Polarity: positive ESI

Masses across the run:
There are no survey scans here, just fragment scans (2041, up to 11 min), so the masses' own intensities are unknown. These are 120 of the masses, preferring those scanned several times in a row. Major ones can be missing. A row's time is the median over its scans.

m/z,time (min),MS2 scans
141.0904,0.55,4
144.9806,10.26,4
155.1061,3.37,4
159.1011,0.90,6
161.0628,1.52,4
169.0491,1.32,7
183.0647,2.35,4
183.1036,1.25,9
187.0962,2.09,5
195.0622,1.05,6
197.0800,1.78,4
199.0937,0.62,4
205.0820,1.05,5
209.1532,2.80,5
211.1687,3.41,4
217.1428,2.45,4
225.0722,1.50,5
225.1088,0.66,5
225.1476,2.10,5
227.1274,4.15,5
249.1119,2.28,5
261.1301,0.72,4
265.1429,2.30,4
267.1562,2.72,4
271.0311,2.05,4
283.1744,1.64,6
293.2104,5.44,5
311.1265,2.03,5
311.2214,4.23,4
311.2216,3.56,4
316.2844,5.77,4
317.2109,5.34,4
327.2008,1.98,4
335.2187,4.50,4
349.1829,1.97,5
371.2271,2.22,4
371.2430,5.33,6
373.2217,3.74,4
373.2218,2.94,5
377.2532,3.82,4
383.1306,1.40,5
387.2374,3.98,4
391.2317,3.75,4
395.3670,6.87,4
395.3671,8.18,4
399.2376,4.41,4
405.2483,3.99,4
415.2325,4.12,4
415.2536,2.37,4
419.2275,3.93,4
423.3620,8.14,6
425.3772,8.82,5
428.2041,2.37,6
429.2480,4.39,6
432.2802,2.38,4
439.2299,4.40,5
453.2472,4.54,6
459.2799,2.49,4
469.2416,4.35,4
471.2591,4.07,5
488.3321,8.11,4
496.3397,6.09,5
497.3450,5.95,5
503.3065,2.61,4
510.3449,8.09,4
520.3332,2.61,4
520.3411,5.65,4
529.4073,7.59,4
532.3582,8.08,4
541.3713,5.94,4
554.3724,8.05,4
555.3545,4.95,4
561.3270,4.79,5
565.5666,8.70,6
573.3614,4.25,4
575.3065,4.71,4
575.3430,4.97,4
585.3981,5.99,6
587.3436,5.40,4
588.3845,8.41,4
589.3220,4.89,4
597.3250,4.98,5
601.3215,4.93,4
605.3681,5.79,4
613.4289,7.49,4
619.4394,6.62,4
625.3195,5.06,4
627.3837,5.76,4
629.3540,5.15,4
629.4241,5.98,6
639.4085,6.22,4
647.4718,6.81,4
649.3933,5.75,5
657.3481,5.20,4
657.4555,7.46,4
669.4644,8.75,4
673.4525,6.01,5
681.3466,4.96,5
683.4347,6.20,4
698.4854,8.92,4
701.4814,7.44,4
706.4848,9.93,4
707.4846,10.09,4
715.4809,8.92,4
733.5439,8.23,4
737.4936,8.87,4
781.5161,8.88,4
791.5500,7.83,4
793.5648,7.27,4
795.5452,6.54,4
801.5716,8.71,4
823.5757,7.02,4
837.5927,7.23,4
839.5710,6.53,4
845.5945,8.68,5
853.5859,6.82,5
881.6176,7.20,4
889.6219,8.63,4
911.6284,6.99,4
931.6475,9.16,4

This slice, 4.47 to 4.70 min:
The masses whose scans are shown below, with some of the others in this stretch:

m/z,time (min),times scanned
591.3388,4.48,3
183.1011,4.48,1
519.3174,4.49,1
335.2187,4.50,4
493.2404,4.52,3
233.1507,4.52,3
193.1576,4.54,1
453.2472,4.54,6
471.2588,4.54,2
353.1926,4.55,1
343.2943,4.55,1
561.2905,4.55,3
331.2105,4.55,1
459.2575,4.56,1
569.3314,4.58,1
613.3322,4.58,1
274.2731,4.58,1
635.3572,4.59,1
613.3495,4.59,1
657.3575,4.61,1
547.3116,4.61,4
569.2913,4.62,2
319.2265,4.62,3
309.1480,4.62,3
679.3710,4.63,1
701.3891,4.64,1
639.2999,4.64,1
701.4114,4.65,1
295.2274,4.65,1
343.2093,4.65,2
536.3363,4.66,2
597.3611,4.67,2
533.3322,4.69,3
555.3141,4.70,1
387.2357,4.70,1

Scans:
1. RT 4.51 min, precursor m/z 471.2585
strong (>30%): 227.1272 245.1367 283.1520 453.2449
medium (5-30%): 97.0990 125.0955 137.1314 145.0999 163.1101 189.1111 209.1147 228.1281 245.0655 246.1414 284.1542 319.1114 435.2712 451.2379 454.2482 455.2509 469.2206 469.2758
Best ion formula, uncertain: C24H39O9+.
Annotated peaks:
m/z 453.2449 C24H37O8+ (loss of H2O)
m/z 283.1520 C15H23O5+
m/z 245.1367 C12H21O5+
m/z 245.0655 C10H13O7+
m/z 227.1272 C12H19O4+
m/z 189.1111 C9H17O4+
m/z 163.1101 C11H15O+
m/z 145.0999 C11H13+
m/z 137.1314 C10H17+
m/z 125.0955 C8H13O+

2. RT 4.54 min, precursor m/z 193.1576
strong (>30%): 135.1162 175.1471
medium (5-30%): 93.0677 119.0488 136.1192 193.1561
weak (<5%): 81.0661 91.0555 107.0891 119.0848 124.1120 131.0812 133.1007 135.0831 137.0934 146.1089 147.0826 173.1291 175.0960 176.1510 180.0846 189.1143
C13H21O+; most likely C13H20O as [M+H]+. No structure assigned. This scan alone may not settle the call.
Annotated peaks:
m/z 193.1561 C13H21O+ precursor
m/z 175.1471 C13H19+ (loss of H2O)
m/z 135.1162 C10H15+ (loss of C3H6O)

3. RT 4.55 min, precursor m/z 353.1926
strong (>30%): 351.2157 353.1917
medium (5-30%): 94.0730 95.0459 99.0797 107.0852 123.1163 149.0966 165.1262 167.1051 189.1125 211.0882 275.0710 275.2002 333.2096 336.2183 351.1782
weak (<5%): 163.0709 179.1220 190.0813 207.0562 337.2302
Low-mass fragments fit 123.1163 C9H15+, 107.0852 C8H11+.

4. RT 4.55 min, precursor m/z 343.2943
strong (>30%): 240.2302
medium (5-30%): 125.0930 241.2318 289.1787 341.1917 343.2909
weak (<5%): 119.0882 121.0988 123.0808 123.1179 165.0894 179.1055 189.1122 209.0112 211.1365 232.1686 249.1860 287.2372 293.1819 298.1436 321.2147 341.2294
Best ion formula, uncertain: C19H39N2O3+.
Annotated peaks:
m/z 343.2909 C19H39N2O3+ precursor
m/z 240.2302 C15H30NO+

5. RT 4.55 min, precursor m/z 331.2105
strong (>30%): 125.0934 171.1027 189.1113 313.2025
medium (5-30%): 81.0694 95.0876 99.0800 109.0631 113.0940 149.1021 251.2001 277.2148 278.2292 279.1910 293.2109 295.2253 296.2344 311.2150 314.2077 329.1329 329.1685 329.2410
Low-mass fragments fit 99.0800 C6H11O+, 81.0694 C6H9+.

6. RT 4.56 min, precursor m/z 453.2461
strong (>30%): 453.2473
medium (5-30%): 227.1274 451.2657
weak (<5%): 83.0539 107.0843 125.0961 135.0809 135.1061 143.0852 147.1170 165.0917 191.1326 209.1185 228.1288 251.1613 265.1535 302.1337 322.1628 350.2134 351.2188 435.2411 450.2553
Possibly a dimer of the ion at 227.1274. Low-mass fragments fit 143.0852 C11H11+, 125.0961 C8H13O+.

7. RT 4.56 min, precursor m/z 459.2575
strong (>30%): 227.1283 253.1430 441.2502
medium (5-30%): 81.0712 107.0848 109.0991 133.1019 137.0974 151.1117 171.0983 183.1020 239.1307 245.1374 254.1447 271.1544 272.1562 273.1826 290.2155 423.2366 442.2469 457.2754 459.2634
Low-mass fragments fit 151.1117 C10H15O+, 107.0848 C8H11+.

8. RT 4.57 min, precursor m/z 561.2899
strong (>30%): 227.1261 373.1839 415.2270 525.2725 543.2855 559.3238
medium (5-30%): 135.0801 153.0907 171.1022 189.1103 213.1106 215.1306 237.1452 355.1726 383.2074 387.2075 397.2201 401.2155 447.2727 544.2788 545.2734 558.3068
Low-mass fragments fit 153.0907 C9H13O2+, 135.0801 C9H11O+.

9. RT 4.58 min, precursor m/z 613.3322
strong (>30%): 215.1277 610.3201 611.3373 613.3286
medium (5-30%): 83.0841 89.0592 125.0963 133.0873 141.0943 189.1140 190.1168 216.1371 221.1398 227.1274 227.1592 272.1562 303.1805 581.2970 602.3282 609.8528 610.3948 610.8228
Low-mass fragments fit 125.0963 C8H13O+, 89.0592 C4H9O2+.

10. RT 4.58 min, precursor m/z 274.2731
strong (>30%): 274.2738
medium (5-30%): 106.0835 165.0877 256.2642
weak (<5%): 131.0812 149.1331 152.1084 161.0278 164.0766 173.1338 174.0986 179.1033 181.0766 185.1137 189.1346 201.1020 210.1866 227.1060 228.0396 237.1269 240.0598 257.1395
The ion is C16H36NO2+. This scan alone may not settle the call.

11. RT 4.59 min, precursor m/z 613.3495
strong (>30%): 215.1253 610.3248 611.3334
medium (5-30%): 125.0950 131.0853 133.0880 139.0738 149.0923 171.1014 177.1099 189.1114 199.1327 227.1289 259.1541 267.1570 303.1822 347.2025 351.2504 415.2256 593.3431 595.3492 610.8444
Low-mass fragments fit 171.1014 C9H15O3+, 131.0853 C10H11+.

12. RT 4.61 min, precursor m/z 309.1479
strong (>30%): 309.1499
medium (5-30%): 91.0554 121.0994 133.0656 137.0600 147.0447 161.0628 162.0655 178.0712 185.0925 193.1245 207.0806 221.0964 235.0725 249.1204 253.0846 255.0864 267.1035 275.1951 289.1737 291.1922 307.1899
Neutral losses: C4H8 to 253.0846.

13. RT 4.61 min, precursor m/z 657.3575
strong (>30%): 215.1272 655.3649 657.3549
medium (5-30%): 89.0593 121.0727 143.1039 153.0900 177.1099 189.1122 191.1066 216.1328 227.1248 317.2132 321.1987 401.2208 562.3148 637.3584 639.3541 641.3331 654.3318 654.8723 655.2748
Best ion formula, uncertain: C35H54NaO10+. This scan alone may not settle the call.

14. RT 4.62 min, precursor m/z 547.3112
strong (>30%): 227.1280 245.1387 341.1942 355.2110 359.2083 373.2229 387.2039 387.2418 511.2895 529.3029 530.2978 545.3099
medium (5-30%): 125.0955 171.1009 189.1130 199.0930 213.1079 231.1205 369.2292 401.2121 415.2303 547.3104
Neutral losses: 2 H2O to 511.2895. Low-mass fragments fit 171.1009 C9H15O3+, 125.0955 C8H13O+.

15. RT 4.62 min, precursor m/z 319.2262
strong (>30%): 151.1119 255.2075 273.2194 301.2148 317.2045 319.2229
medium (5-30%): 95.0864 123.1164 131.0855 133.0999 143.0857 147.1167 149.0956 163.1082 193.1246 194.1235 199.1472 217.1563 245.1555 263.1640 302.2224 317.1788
Neutral losses: H2O to 301.2148, CH2O2 to 273.2194. Low-mass fragments fit 149.0956 C10H13O+, 147.1167 C11H15+, 133.0999 C10H13+, 131.0855 C10H11+, 123.1164 C9H15+.

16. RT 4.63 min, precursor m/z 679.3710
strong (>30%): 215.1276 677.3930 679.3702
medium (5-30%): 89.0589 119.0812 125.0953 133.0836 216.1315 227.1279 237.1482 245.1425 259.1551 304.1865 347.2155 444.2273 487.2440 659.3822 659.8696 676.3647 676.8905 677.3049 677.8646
Low-mass fragments fit 119.0812 C4H11N2O2+, 89.0589 C4H9O2+.

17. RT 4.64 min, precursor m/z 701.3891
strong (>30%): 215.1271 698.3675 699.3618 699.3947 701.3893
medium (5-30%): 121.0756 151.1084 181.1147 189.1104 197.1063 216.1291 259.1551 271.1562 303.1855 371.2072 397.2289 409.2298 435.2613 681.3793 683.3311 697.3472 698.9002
Neutral losses: HF to 681.3793. Low-mass fragments fit 121.0756 C7H9N2+.

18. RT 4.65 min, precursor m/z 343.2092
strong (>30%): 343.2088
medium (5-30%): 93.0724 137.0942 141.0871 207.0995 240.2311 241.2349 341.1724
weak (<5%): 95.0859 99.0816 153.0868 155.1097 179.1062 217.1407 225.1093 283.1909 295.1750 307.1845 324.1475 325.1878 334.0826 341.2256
Best ion formula, uncertain: C16H32NaO6+. Another ion of the same compound would help confirm this.

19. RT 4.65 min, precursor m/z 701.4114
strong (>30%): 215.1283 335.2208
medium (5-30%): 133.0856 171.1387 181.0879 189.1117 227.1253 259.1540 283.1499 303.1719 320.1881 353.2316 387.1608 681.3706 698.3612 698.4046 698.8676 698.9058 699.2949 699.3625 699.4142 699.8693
Low-mass fragments fit 133.0856 C6H13O3+.

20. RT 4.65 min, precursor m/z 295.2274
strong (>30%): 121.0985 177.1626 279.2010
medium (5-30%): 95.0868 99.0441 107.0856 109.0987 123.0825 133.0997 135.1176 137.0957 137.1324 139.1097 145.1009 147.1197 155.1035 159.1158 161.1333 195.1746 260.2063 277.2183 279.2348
The ion is C18H31O3+.

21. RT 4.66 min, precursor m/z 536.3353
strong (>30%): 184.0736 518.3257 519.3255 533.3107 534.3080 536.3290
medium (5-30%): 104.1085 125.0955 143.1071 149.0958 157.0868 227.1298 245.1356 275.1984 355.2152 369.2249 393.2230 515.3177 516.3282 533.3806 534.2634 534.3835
The ion is C26H51NO8P+. This scan alone may not settle the call.

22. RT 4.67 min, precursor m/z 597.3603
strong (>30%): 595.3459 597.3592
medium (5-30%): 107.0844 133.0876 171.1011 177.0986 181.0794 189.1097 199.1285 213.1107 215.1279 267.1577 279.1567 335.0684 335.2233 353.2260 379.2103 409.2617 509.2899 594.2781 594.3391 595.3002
Low-mass fragments fit 171.1011 C9H15O3+, 107.0844 C8H11+.

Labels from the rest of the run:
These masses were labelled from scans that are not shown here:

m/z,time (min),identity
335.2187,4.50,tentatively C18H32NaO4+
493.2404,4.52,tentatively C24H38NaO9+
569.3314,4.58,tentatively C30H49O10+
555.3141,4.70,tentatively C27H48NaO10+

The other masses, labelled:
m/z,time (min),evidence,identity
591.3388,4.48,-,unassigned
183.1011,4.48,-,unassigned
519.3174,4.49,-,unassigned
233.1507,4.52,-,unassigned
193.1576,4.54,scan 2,probably C13H20O [M+H]+
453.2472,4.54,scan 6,unassigned
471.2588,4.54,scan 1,tentatively C24H39O9+
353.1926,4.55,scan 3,unassigned
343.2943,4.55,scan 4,tentatively C19H39N2O3+
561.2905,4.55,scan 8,unassigned
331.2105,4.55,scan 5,unassigned
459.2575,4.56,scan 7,unassigned
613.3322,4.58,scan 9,unassigned
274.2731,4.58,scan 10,probably C16H36NO2+
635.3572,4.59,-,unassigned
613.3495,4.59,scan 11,unassigned
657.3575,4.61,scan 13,tentatively C35H54NaO10+
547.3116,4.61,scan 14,unassigned
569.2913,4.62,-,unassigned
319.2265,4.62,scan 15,unassigned
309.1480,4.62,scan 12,unassigned
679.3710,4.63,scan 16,unassigned
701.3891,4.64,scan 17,unassigned
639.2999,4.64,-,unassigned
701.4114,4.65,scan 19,unassigned
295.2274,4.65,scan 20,probably C18H31O3+
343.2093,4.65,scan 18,tentatively C16H32NaO6+
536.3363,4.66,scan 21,probably C26H51NO8P+
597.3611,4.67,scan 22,unassigned
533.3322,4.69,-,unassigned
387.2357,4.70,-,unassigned